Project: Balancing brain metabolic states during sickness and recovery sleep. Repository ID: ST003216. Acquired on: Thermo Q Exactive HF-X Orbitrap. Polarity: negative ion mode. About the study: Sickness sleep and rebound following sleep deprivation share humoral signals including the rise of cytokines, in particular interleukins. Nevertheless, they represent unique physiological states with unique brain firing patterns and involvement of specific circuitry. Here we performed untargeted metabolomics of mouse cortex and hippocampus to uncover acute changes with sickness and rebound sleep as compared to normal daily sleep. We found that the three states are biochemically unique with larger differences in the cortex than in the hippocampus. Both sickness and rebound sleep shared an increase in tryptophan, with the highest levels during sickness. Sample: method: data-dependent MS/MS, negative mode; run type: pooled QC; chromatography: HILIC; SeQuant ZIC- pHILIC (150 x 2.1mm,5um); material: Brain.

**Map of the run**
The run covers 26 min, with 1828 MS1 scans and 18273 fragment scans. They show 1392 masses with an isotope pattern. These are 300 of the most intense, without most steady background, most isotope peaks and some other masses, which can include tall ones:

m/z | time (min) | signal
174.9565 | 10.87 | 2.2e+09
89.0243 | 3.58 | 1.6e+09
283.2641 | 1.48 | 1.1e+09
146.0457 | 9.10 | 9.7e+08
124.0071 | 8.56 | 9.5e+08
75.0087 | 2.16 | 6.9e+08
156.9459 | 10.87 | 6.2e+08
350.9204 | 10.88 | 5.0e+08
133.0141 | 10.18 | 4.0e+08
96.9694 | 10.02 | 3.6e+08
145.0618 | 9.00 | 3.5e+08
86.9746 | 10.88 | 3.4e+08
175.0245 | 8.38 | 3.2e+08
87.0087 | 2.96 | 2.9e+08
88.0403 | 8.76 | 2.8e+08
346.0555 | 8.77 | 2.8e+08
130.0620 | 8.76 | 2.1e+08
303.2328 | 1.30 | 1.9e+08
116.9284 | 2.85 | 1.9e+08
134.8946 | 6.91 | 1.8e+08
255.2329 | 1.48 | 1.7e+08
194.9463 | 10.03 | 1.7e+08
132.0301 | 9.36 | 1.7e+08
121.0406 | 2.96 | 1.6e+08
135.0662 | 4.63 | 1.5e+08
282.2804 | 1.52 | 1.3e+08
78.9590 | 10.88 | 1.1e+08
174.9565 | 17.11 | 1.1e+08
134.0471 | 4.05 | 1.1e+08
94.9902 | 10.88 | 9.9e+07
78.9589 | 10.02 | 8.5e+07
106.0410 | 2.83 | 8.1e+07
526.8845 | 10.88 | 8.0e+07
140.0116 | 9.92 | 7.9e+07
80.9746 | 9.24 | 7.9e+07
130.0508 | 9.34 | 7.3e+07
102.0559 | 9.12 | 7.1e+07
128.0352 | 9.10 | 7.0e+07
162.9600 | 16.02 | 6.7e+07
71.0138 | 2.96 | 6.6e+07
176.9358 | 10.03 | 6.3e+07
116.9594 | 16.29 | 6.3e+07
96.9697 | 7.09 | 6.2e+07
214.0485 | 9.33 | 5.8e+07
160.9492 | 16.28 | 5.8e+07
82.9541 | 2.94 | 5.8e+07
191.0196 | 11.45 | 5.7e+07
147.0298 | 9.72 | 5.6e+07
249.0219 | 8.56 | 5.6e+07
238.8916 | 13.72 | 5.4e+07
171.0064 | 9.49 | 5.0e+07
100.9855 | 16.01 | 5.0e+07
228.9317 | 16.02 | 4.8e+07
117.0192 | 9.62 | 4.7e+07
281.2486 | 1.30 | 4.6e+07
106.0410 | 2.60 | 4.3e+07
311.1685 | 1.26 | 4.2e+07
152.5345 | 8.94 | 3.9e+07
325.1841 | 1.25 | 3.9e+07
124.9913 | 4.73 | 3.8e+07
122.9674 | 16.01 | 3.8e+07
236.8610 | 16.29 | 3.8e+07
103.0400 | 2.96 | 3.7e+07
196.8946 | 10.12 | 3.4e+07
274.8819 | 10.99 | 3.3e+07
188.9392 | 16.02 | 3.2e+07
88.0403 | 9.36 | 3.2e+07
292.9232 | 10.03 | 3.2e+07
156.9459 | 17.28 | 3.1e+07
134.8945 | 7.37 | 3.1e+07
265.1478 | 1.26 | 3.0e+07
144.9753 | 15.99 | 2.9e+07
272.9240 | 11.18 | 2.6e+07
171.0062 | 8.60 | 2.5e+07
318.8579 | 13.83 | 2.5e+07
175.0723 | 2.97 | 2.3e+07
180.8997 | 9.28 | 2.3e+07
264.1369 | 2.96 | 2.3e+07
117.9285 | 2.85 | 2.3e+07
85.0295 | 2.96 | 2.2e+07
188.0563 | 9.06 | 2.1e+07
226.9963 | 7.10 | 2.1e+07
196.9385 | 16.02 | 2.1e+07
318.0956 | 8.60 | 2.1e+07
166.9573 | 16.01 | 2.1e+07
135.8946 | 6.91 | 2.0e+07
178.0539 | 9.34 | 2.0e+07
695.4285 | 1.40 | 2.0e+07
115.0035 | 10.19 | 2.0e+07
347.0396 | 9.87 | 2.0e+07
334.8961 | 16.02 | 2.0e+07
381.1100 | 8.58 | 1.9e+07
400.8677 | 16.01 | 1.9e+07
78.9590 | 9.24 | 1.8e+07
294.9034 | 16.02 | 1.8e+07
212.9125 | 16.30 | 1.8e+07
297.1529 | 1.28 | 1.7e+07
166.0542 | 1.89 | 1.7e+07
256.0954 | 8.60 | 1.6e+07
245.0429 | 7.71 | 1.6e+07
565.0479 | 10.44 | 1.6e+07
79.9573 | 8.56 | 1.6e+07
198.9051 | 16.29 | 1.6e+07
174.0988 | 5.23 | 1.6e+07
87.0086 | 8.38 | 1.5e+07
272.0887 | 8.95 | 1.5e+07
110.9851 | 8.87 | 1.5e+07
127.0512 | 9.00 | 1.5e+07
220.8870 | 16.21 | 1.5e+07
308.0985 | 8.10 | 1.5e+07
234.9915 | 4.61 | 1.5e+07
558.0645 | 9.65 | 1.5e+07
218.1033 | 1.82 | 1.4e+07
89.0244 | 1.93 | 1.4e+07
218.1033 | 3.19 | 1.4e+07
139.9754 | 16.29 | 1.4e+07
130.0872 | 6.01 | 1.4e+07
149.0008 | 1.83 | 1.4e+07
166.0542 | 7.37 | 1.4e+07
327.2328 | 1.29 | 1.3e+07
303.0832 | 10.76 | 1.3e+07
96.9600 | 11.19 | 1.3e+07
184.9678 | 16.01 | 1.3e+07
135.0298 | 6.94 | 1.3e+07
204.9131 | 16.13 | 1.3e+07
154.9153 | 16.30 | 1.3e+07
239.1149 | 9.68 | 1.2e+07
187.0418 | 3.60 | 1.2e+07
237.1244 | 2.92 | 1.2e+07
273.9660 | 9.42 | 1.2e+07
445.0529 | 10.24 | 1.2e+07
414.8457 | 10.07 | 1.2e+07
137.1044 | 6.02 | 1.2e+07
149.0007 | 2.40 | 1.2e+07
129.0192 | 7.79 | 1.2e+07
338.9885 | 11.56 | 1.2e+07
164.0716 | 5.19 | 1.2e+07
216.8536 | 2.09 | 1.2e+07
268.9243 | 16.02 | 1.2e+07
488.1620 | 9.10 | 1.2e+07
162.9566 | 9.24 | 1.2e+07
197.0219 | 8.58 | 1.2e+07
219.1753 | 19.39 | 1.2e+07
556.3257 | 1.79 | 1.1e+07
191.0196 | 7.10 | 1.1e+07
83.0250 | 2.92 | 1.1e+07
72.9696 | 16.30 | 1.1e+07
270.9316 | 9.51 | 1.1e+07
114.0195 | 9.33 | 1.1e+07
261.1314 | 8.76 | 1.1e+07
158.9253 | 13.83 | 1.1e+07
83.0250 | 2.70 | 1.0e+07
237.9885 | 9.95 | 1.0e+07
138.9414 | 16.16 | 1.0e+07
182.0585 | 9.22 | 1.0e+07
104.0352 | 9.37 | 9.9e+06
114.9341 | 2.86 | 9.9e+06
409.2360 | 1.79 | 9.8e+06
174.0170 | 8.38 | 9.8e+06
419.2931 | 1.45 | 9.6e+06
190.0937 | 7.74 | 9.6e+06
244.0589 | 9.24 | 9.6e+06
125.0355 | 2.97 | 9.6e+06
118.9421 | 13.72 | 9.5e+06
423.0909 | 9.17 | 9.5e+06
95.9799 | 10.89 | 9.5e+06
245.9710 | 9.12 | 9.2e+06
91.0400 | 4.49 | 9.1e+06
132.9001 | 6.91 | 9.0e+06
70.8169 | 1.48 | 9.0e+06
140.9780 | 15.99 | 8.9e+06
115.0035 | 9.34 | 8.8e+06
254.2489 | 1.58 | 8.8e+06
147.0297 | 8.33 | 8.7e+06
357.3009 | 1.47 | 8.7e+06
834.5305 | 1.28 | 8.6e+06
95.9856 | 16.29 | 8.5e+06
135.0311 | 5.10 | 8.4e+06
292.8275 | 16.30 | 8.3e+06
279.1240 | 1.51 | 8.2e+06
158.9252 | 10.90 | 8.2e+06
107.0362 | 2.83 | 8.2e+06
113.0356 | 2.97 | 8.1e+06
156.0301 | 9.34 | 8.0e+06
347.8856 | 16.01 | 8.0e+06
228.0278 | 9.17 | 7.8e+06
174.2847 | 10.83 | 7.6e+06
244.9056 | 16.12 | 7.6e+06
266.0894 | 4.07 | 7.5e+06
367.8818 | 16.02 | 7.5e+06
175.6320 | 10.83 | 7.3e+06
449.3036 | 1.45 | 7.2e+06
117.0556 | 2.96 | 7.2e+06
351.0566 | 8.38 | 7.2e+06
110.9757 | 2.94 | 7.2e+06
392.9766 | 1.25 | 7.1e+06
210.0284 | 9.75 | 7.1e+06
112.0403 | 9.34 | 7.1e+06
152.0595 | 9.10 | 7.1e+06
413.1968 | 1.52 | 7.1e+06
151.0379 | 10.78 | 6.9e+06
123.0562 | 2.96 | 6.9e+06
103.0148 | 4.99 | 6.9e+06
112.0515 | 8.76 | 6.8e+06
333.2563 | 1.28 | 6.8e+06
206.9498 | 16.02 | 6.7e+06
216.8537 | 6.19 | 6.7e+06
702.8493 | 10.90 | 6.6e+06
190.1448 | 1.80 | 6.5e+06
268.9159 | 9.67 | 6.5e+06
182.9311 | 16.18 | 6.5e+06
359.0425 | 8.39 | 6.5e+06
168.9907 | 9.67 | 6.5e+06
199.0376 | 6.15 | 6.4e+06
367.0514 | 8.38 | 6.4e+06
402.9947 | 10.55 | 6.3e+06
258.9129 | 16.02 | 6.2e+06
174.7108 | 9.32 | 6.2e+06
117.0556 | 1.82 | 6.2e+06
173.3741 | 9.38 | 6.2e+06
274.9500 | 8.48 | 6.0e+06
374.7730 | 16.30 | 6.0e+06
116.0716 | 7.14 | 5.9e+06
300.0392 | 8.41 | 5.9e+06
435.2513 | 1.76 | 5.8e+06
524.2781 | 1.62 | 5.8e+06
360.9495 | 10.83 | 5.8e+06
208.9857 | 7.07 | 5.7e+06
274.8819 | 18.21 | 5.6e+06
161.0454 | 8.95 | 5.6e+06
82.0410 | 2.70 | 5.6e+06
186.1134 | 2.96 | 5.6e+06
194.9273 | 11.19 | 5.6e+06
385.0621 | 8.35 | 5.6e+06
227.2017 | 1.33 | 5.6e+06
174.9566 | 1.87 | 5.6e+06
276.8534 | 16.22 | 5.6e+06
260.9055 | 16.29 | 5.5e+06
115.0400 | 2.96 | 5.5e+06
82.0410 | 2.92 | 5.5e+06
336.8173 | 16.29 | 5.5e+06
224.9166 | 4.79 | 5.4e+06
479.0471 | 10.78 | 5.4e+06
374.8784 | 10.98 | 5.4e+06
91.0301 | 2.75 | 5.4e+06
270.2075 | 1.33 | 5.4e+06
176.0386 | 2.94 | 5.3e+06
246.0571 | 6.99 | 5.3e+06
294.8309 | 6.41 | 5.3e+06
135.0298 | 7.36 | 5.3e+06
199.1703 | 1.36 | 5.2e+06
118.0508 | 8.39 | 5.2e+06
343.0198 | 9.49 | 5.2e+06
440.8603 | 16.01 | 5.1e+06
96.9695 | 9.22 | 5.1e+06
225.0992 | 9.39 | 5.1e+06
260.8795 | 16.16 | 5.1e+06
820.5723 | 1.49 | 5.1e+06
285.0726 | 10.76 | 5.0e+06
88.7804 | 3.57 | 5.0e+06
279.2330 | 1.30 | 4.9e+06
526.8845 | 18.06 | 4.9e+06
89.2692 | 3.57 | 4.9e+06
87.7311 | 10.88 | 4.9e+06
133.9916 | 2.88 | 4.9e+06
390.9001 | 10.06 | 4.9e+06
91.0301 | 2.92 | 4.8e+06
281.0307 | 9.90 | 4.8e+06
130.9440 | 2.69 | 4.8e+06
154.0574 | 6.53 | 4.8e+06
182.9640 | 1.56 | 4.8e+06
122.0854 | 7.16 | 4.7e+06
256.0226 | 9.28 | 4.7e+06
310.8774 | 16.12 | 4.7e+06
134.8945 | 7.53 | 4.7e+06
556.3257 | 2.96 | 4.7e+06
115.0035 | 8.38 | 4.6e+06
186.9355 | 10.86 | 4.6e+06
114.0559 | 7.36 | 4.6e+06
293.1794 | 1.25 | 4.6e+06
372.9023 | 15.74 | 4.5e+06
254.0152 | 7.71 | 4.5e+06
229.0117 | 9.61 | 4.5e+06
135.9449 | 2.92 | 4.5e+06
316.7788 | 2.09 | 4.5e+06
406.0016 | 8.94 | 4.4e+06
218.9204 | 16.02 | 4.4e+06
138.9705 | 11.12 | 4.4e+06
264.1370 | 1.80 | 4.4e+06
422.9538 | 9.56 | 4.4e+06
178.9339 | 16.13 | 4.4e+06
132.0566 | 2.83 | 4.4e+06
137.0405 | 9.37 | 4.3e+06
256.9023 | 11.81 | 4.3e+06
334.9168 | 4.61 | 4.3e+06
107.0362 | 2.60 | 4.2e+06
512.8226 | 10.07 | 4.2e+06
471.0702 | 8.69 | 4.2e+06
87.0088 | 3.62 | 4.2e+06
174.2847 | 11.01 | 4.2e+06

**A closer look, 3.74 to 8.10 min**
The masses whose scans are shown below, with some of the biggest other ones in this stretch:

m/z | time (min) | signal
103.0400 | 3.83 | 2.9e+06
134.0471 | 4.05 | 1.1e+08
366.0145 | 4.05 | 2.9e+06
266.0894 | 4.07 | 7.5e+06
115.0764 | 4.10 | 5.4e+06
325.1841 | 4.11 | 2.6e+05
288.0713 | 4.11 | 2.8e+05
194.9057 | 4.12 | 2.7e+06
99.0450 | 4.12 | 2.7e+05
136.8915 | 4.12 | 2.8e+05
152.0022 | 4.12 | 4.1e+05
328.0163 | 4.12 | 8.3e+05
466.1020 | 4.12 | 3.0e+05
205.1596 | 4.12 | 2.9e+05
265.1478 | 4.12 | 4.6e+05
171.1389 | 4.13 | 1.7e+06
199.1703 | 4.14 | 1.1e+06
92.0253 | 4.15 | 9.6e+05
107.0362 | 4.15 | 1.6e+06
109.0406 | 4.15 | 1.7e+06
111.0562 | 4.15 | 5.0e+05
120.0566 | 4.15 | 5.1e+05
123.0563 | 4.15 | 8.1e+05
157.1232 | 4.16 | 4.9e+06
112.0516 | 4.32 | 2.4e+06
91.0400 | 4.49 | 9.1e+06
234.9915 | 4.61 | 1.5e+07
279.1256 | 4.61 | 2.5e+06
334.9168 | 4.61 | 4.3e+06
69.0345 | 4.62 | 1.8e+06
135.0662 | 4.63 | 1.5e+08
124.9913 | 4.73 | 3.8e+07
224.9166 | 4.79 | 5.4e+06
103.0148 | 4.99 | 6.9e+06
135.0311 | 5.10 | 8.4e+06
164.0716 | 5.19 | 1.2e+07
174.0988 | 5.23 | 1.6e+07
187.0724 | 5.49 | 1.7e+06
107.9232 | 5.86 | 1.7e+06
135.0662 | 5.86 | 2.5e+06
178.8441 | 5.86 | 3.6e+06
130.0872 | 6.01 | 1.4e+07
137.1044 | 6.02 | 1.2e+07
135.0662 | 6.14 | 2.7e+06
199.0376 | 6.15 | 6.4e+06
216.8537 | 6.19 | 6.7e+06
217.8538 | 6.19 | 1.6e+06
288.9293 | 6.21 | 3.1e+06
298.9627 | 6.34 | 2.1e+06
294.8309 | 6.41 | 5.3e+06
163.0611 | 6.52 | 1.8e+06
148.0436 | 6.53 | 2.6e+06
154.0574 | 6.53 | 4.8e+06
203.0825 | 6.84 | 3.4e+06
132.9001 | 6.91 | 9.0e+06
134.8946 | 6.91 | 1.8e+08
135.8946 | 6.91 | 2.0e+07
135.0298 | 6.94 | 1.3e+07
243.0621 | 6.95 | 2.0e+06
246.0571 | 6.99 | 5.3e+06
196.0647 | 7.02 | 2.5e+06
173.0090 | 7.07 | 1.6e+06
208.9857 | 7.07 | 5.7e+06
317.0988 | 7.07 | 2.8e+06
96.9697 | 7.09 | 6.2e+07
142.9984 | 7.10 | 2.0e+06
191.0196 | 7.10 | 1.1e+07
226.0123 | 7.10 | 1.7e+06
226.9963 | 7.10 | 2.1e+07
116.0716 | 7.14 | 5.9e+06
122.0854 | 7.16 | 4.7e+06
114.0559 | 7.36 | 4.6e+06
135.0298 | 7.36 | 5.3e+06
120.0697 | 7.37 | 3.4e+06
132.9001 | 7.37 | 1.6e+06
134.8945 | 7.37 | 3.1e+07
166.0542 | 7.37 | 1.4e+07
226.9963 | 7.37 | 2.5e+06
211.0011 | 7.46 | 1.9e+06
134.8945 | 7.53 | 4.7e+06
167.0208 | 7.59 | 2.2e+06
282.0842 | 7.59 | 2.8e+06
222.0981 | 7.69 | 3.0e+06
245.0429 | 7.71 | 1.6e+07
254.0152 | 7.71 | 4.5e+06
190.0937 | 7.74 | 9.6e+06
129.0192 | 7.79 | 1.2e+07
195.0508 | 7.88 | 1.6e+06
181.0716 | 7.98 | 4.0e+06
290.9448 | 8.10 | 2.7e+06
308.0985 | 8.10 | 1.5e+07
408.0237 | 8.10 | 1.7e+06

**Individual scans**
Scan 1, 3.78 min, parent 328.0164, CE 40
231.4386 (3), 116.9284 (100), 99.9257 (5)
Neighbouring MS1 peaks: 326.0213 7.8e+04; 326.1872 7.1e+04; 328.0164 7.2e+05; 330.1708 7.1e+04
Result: Likely inorganic or metal-containing ion. This scan alone may not settle the call. (p = 0.78)

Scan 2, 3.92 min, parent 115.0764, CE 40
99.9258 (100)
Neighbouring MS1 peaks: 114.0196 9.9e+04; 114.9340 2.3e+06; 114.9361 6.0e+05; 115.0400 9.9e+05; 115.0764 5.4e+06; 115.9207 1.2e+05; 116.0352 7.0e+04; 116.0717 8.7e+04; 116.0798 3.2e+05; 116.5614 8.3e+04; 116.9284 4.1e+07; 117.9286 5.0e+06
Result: The ion is C6H11O2-. May be an in-source fragment. Much of the strong signal is not assigned to this ion.

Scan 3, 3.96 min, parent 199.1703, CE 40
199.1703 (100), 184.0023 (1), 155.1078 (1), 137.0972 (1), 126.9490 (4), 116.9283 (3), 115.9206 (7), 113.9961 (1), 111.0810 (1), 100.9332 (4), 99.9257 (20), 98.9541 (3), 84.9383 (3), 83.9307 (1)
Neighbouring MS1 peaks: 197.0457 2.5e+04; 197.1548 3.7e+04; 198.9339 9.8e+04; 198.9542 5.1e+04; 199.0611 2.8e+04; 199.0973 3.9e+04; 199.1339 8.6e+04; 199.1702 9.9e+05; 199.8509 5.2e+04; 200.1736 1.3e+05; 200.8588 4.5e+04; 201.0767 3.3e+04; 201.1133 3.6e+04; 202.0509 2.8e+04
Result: The ion is C12H23O2-.

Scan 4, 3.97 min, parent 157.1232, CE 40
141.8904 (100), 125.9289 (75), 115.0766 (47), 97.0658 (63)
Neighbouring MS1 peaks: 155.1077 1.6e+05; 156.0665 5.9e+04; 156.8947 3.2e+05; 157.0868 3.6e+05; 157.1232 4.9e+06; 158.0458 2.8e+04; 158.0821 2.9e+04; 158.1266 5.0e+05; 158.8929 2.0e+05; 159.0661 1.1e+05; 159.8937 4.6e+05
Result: Likely formula C9H18O2 ([M-H]-, ion C9H17O2-). Much of the strong signal is not assigned to this ion.

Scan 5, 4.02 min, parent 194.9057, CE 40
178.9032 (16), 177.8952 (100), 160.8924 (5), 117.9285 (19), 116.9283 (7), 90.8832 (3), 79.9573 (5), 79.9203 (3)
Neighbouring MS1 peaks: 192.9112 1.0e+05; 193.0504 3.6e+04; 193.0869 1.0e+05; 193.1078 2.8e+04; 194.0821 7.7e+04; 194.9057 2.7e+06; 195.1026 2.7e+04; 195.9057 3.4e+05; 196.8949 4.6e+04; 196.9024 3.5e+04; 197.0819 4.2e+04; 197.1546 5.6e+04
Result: Likely inorganic or metal-containing ion. (p = 0.80)

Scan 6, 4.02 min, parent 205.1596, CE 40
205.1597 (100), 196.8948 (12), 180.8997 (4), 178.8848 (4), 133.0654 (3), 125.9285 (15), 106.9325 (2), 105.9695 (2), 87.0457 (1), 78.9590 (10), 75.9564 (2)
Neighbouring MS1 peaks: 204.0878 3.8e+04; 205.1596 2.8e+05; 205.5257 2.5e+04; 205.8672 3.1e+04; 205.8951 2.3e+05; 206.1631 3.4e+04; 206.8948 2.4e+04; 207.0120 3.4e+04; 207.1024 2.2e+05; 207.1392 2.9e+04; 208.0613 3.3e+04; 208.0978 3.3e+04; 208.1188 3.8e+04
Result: Ion formula probably C14H21O-. This spectrum alone may not be enough to confirm it.

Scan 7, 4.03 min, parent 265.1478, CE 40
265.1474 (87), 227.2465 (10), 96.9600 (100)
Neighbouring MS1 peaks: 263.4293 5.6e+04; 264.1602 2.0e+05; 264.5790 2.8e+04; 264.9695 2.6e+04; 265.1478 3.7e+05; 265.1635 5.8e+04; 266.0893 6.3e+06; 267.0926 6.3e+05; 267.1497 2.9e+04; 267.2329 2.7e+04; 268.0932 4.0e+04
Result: Likely formula C12H26O4S ([M-H]-, ion C12H25O4S-). (p = 0.84).
Assigned peaks: 96.9600 = HO4S-; 265.1474 = C12H25O4S- precursor

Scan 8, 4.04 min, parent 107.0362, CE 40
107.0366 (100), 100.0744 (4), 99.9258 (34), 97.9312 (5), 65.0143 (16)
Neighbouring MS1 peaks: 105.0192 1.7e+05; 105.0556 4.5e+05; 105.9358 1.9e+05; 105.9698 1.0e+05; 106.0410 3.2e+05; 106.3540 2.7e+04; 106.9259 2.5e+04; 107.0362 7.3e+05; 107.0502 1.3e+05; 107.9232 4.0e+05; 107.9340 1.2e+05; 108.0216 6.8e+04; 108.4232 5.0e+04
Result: Ion formula probably C4H3N4-. May be an in-source fragment.

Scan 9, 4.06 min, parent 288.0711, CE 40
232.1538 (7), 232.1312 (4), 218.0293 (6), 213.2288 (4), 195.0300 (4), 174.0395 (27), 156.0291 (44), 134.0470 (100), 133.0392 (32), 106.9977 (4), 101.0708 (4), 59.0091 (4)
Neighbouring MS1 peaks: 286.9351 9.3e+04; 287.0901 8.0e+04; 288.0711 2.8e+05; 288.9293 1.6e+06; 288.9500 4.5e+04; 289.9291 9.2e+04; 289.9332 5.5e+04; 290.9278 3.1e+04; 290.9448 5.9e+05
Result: [M+Na-2H]- of C10H13N5O4; probably Adenosine, Nc1ncnc2c1ncn2C1OC(CO)C(O)C1O or a near isomer. Another ion of the same compound would help confirm this. (p = 0.74).
Assigned peaks: 133.0392 = C5H3N5-•; 134.0470 = C5H4N5-; 156.0291 = C5H3N5Na-; 174.0395 = C5H5N5NaO-; 218.0293 = C6H5N5NaO3- (loss of C4H6O)

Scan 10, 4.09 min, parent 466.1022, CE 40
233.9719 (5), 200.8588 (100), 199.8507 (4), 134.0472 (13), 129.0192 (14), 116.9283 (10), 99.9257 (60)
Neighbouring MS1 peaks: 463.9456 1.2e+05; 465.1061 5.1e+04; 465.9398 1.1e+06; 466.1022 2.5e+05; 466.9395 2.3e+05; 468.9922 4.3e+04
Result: Likely inorganic or metal-containing ion. (p = 0.80) The spectrum may be mixed.

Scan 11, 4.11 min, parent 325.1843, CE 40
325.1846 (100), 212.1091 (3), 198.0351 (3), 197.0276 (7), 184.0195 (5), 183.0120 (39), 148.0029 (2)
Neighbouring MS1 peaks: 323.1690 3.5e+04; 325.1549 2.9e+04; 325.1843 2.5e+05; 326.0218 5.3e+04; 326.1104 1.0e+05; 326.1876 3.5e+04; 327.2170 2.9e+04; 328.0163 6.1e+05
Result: [M-H]- of C18H30O3S; a weak lead is 4-dodecan-6-ylbenzenesulfonic acid, CCCCCCC(CCCCC)c1ccc(S(=O)(=O)O)cc1 or something close to it. (p = 0.52).
Assigned peaks: 183.0120 = C8H7O3S-; 184.0195 = C8H8O3S-•; 197.0276 = C9H9O3S-; 325.1846 = C18H29O3S- precursor

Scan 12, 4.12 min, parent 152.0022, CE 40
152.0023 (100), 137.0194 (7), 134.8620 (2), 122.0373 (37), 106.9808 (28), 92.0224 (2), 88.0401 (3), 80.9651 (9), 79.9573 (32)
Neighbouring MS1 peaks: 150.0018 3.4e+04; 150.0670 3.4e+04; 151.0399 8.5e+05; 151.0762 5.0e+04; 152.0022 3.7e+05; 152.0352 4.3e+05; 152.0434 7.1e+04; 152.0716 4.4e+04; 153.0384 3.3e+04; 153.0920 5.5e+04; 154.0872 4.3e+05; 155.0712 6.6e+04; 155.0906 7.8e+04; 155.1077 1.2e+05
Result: Likely formula C3H7NO4S ([M-H]-, ion C3H6NO4S-). (p = 0.99) The spectrum may be mixed.
Ranked candidates for C3H7NO4S [M-H]-: 0.16 2-formamidoethanesulfonic acid, O=CNCCS(=O)(=O)O (in silico); 0.84 none of these
Assigned peaks: 80.9651 = HO3S- (loss of C3H5NO); 88.0401 = C3H6NO2- (loss of O2S); 106.9808 = C2H3O3S- (loss of CH3NO); 152.0023 = C3H6NO4S- precursor

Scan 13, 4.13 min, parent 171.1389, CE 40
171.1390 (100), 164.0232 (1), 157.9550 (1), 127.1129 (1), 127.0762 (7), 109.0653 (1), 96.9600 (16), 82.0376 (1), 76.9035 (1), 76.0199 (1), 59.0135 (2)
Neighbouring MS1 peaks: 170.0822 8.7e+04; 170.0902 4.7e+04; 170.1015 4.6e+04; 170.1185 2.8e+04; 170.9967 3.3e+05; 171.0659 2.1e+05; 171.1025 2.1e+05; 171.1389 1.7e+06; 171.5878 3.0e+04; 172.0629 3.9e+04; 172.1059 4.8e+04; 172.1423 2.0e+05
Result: Likely formula C10H20O2 ([M-H]-, ion C10H19O2-).

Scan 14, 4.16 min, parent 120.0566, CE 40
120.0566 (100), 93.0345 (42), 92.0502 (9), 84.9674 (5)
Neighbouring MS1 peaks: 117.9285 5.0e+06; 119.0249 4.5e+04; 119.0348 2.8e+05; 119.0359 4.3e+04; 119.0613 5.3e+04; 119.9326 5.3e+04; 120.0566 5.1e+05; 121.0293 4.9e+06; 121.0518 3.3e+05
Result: Likely formula C6H7N3 ([M-H]-, ion C6H6N3-).

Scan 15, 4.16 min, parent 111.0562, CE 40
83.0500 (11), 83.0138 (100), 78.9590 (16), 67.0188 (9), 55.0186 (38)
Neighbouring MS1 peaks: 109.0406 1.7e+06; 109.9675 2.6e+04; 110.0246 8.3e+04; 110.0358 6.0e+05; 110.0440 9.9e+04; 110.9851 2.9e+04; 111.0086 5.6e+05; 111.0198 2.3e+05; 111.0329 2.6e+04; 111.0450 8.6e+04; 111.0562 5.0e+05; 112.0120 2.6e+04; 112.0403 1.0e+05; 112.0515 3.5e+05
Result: Unassigned. The spectrum may be mixed.

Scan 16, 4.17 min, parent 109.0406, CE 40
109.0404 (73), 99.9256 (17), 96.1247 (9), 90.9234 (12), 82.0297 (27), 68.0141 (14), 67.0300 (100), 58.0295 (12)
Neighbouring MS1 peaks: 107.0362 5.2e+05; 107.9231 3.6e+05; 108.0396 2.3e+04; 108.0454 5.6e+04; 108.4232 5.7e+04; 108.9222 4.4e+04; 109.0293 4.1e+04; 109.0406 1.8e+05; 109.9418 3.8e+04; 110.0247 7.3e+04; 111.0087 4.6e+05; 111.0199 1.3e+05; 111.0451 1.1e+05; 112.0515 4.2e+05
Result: Likely formula C5H6N2O ([M-H]-, ion C5H5N2O-). (p = 0.95).
Assigned peaks: 67.0300 = C3H3N2- (loss of C2H2O); 68.0141 = C3H2NO- (loss of C2H3N); 82.0297 = C4H4NO- (loss of HCN); 109.0404 = C5H5N2O- precursor

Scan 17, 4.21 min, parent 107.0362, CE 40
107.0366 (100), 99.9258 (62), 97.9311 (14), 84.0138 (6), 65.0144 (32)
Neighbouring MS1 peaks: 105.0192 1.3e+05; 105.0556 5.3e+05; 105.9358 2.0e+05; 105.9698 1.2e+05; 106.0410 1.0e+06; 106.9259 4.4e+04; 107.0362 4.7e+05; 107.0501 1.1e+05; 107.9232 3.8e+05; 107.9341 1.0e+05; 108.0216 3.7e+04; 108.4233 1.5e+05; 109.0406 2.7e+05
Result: Ion formula probably C4H3N4-.

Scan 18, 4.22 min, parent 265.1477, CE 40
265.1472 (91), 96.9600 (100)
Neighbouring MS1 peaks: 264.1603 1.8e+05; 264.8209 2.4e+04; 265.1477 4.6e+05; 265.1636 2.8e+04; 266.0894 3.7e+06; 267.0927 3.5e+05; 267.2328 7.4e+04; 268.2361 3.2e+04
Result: [M-H]- of C12H26O4S; a weak lead is Dodecyl sulfate, CCCCCCCCCCCCOS(=O)(=O)O or something close to it. (p = 0.52).
Assigned peaks: 96.9600 = HO4S-; 265.1472 = C12H25O4S- precursor

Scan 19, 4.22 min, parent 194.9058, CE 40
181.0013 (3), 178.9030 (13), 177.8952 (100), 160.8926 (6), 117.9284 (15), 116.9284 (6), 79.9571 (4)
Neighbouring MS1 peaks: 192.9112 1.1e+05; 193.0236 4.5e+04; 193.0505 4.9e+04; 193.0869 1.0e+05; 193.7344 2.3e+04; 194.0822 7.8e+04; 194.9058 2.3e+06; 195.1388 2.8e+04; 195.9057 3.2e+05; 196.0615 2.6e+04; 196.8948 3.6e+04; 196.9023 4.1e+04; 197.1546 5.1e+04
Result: Likely inorganic or metal-containing ion. (p = 0.80)

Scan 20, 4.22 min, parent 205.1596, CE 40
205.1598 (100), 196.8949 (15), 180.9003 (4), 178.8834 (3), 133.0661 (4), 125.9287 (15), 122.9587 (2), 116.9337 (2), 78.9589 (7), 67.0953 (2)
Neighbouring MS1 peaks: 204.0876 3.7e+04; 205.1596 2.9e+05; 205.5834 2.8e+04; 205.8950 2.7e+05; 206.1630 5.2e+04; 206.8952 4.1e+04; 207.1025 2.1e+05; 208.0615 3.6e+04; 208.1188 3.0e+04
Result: Ion formula probably C14H21O-. This spectrum alone may not be enough to confirm it.

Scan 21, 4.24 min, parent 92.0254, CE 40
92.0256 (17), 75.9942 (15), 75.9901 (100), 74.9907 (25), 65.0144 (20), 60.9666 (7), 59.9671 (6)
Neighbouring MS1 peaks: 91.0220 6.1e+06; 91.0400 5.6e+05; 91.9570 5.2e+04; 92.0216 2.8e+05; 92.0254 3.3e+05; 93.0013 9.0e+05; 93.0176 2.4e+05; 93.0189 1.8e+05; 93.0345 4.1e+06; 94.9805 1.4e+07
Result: Ion formula probably C4H2N3-. This spectrum alone may not be enough to confirm it. Much of the strong signal is not assigned to this ion. The spectrum may be mixed.

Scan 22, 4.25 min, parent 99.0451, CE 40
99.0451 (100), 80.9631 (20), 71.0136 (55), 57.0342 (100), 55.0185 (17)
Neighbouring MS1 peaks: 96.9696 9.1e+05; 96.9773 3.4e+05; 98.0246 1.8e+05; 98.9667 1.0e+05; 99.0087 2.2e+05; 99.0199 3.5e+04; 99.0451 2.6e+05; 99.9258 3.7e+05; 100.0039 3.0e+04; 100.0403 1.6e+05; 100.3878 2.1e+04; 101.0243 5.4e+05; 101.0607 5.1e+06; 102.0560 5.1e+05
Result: Likely formula C5H8O2 ([M-H]-, ion C5H7O2-). (p = 0.97).
Ranked candidates for C5H8O2 [M-H]-: 0.26 penta-1,4-diene-2,4-diol, C=C(O)CC(=C)O; 0.14 Cyclobutanecarboxylic acid, O=C(O)C1CCC1; 0.03 Allyl acetate, C=CCOC(C)=O; 0.57 none of these
Assigned peaks: 55.0185 = C3H3O- (loss of C2H4O); 57.0342 = C3H5O- (loss of C2H2O); 71.0136 = C3H3O2- (loss of C2H4); 99.0451 = C5H7O2- precursor

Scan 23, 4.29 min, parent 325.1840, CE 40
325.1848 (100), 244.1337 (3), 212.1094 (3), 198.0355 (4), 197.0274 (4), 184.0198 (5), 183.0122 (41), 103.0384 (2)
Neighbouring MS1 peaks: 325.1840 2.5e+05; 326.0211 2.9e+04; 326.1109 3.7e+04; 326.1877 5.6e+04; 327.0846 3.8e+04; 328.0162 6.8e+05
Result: [M-H]- of C18H30O3S; a weak lead is 4-dodecan-6-ylbenzenesulfonic acid, CCCCCCC(CCCCC)c1ccc(S(=O)(=O)O)cc1 or something close to it. (p = 0.52).
Assigned peaks: 183.0122 = C8H7O3S-; 184.0198 = C8H8O3S-•; 197.0274 = C9H9O3S-; 325.1848 = C18H29O3S- precursor

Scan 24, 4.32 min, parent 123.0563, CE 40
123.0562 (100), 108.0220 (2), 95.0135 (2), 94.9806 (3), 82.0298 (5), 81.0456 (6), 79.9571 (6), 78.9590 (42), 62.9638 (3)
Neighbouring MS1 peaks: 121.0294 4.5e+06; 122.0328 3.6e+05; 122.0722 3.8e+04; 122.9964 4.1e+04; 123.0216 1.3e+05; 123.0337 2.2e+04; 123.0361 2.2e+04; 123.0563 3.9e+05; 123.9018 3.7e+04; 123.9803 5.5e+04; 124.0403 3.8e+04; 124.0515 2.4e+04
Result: Likely formula C6H8N2O ([M-H]-, ion C6H7N2O-).

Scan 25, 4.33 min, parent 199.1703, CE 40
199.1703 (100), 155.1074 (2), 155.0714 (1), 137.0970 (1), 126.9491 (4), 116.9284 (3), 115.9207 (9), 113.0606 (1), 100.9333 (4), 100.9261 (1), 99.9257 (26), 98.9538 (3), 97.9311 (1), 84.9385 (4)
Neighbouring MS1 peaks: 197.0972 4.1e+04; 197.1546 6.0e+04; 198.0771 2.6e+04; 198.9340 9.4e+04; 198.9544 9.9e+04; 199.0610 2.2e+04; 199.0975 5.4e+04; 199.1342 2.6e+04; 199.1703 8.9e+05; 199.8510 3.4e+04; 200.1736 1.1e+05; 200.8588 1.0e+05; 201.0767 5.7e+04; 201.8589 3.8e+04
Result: The ion is C12H23O2-.

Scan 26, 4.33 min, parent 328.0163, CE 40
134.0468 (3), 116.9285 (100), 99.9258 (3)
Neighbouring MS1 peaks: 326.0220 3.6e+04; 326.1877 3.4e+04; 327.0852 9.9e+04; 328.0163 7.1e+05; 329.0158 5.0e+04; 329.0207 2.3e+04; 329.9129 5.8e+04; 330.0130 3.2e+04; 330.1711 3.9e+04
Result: Likely inorganic or metal-containing ion. (p = 0.80)

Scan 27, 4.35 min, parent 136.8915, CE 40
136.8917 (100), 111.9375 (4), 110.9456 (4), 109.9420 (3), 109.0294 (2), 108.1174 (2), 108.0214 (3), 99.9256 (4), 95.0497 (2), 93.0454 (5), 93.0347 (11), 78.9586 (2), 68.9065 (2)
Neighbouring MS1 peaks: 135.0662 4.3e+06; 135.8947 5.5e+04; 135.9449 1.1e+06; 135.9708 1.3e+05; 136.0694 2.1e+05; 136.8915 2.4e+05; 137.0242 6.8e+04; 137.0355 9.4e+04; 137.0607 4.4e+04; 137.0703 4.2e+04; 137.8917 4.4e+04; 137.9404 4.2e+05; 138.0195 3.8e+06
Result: No annotation. The spectrum may be mixed.

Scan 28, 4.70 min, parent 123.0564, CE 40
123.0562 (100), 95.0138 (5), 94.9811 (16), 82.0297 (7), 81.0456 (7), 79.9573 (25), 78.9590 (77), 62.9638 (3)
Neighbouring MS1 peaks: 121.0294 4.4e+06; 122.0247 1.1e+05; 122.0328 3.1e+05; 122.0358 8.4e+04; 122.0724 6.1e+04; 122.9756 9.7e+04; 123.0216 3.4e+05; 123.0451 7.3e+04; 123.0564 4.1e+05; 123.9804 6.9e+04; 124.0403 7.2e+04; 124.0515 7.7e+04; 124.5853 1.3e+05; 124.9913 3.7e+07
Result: Likely formula C6H8N2O ([M-H]-, ion C6H7N2O-). The spectrum may be mixed.

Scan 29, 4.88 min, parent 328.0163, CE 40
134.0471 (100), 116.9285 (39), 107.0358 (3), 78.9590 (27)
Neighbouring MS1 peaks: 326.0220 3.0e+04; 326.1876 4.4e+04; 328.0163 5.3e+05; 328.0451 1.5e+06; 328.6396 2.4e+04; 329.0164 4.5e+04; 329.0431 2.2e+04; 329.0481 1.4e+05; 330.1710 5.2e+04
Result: Likely inorganic or metal-containing ion. This scan alone may not settle the call. (p = 0.78) The spectrum may be mixed.

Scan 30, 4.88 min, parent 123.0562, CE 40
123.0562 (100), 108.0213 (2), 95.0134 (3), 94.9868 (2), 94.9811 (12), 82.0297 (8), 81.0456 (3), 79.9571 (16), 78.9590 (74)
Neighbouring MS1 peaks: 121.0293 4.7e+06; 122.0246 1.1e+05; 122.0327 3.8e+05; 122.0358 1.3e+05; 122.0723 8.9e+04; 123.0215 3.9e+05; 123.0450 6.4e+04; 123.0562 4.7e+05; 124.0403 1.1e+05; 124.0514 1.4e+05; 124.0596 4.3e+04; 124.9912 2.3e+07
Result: Likely formula C6H8N2O ([M-H]-, ion C6H7N2O-). The spectrum may be mixed.

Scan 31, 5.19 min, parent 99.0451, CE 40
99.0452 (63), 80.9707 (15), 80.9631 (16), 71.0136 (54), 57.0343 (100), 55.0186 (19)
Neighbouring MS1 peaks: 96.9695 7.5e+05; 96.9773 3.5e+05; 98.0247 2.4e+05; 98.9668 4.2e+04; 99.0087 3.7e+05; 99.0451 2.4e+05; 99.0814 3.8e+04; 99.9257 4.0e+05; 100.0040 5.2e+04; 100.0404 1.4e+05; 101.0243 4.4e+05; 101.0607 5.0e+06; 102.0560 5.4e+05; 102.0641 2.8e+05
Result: Likely formula C5H8O2 ([M-H]-, ion C5H7O2-). (p = 0.97).
Ranked candidates for C5H8O2 [M-H]-: 0.26 penta-1,4-diene-2,4-diol, C=C(O)CC(=C)O; 0.14 Cyclobutanecarboxylic acid, O=C(O)C1CCC1; 0.03 Allyl acetate, C=CCOC(C)=O; 0.57 none of these
Assigned peaks: 55.0186 = C3H3O- (loss of C2H4O); 57.0343 = C3H5O- (loss of C2H2O); 71.0136 = C3H3O2- (loss of C2H4); 99.0452 = C5H7O2- precursor

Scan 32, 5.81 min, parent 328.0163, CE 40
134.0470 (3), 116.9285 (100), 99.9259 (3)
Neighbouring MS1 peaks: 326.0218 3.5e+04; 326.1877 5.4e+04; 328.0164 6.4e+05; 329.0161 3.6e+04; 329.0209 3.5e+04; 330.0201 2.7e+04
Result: Likely inorganic or metal-containing ion. This scan alone may not settle the call. (p = 0.78)

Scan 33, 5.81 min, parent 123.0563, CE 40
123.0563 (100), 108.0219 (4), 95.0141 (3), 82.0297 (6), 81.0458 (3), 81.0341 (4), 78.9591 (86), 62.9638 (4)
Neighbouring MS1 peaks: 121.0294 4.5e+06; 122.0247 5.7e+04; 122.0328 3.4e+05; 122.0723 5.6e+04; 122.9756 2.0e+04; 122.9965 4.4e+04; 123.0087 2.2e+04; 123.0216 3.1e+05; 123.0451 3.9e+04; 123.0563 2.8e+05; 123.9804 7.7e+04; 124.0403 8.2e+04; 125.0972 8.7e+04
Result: Likely formula C6H8N2O ([M-H]-, ion C6H7N2O-). The spectrum may be mixed.

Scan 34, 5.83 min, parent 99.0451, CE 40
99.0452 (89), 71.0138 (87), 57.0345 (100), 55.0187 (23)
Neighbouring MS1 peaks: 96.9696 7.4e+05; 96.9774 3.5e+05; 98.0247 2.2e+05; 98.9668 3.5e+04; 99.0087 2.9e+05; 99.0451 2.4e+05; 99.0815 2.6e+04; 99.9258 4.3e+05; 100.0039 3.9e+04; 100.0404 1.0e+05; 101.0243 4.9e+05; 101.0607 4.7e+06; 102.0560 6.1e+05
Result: Likely formula C5H8O2 ([M-H]-, ion C5H7O2-). (p = 0.97).
Ranked candidates for C5H8O2 [M-H]-: 0.13 penta-1,4-diene-2,4-diol, C=C(O)CC(=C)O; 0.13 Cyclobutanecarboxylic acid, O=C(O)C1CCC1; 0.03 Allyl acetate, C=CCOC(C)=O; 0.71 none of these
Assigned peaks: 55.0187 = C3H3O- (loss of C2H4O); 57.0345 = C3H5O- (loss of C2H2O); 71.0138 = C3H3O2- (loss of C2H4); 99.0452 = C5H7O2- precursor

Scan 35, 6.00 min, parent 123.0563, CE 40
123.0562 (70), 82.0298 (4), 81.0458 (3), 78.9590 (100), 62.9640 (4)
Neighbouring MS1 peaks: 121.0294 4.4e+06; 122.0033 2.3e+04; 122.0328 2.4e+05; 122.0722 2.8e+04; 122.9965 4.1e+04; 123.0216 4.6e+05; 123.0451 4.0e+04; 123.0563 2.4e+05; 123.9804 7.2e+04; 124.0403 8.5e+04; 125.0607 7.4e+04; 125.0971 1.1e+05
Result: Likely formula C6H8N2O ([M-H]-, ion C6H7N2O-). The spectrum may be mixed.

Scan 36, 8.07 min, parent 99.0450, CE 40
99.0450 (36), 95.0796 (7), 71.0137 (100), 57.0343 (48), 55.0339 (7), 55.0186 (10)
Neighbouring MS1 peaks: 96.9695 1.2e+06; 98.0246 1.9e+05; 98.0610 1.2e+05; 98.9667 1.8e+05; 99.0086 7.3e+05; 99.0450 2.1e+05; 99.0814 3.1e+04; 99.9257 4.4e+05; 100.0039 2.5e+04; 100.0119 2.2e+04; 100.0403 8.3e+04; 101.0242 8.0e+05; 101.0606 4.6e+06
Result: Likely formula C5H8O2 ([M-H]-, ion C5H7O2-). (p = 0.95).
Ranked candidates for C5H8O2 [M-H]-: 0.25 penta-1,4-diene-2,4-diol, C=C(O)CC(=C)O; 0.14 Cyclobutanecarboxylic acid, O=C(O)C1CCC1; 0.03 Allyl acetate, C=CCOC(C)=O; 0.58 none of these
Assigned peaks: 55.0186 = C3H3O- (loss of C2H4O); 57.0343 = C3H5O- (loss of C2H2O); 71.0137 = C3H3O2- (loss of C2H4); 99.0450 = C5H7O2- precursor

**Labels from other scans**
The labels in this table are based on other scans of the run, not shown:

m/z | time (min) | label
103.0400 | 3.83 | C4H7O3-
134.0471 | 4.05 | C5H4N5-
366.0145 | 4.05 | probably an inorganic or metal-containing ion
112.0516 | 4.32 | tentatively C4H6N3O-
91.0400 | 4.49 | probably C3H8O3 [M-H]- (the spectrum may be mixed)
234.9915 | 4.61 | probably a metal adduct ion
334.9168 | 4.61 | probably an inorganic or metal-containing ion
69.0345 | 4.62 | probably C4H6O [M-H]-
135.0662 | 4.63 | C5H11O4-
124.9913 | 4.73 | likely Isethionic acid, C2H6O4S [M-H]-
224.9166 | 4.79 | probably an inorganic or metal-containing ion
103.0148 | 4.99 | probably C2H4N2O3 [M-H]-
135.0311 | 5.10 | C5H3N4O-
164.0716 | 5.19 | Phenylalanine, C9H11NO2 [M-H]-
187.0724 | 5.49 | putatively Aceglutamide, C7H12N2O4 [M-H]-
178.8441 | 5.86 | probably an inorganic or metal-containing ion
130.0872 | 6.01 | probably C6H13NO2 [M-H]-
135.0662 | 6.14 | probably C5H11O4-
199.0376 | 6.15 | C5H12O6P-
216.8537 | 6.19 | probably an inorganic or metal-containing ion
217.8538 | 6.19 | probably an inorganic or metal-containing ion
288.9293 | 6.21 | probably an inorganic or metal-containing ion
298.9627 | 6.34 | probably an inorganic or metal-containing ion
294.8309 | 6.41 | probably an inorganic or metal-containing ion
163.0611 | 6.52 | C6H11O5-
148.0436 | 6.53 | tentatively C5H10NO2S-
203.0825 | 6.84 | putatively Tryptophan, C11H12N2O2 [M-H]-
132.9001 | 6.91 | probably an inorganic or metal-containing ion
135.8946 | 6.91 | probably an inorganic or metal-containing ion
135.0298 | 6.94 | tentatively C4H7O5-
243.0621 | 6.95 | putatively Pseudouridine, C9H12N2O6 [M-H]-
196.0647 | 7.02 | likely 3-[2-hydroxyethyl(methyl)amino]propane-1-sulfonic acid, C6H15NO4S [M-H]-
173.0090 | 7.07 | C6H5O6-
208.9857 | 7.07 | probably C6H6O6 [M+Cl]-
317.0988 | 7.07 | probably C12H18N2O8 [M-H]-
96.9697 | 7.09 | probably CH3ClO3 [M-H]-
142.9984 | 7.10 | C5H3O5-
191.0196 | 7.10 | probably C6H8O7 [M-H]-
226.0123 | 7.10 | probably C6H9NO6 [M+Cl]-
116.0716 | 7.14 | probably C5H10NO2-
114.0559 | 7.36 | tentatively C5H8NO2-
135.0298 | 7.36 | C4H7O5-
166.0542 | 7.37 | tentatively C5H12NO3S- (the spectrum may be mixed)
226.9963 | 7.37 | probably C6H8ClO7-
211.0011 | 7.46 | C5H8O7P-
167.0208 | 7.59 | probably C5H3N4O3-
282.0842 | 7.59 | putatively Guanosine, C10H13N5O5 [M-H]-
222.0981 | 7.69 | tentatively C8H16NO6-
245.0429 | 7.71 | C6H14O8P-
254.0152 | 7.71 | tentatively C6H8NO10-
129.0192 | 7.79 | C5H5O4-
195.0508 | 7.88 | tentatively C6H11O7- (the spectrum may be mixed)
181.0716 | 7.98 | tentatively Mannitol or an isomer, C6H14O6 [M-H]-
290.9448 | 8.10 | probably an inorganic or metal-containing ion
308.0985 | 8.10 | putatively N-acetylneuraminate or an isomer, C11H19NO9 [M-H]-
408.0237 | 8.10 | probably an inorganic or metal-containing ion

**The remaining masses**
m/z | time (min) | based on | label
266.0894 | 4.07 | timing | probably [M-H]- of the molecule that gives 288.0713 (likely Adenosine or an isomer)
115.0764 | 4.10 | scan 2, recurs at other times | probably C6H11O2- (the spectrum may be mixed) (perhaps background, or a peak's tail)
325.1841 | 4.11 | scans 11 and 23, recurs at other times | tentatively 4-dodecan-6-ylbenzenesulfonic acid or an isomer, C18H30O3S [M-H]-, usually a lab contaminant (perhaps background, or a peak's tail)
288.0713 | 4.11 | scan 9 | likely Adenosine or an isomer, C10H13N5O4 [M+Na-2H]-
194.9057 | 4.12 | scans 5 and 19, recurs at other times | probably an inorganic or metal-containing ion (perhaps background, or a peak's tail)
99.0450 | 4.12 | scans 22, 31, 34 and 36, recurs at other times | probably C5H8O2 [M-H]- (perhaps background, or a peak's tail)
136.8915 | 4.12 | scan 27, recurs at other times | unlabelled (perhaps background, or a peak's tail)
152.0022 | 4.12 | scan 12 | probably C3H7NO4S [M-H]- (the spectrum may be mixed)
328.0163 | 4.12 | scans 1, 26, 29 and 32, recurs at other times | probably an inorganic or metal-containing ion (perhaps background, or a peak's tail)
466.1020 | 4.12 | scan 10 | probably an inorganic or metal-containing ion
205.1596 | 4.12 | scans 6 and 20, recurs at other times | tentatively C14H21O- (perhaps background, or a peak's tail)
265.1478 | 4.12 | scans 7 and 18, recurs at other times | tentatively Dodecyl sulfate or an isomer, C12H26O4S [M-H]-, usually a lab contaminant (perhaps background, or a peak's tail)
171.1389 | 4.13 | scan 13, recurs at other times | probably C10H20O2 [M-H]- (perhaps background, or a peak's tail)
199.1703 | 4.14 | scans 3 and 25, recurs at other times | probably C12H23O2- (perhaps background, or a peak's tail)
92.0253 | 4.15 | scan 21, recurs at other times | tentatively C4H2N3- (the spectrum may be mixed) (perhaps background, or a peak's tail)
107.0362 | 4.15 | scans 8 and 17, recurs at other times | tentatively C4H3N4- (perhaps background, or a peak's tail)
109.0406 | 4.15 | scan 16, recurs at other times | probably C5H6N2O [M-H]- (perhaps background, or a peak's tail)
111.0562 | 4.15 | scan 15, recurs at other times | unlabelled (perhaps background, or a peak's tail)
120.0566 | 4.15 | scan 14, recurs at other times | probably C6H7N3 [M-H]- (perhaps background, or a peak's tail)
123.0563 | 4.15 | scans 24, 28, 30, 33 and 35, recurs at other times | probably C6H8N2O [M-H]- (perhaps background, or a peak's tail)
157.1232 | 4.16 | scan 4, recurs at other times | probably C9H18O2 [M-H]- (the spectrum may be mixed) (perhaps background, or a peak's tail)
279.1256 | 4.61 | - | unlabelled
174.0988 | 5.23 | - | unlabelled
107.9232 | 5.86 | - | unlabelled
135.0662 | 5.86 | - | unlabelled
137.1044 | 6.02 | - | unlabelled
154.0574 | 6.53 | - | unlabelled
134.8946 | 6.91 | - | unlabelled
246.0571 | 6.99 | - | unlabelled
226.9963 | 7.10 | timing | probably [M+Cl]- of the molecule that gives 191.0196 (C6H8O7)
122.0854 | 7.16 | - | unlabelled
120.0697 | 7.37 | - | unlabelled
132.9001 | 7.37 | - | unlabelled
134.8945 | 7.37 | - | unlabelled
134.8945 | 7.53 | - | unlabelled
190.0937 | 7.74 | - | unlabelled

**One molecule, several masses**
- At 4.11 min, 2 masses probably come from one molecule, likely Adenosine or an isomer (C10H13N5O4): 288.0713 [M+Na-2H]- and 266.0894 [M-H]-.
- At 7.10 min, 2 masses probably come from one molecule, C6H8O7: 191.0196 [M-H]- and 226.9963 [M+Cl]-.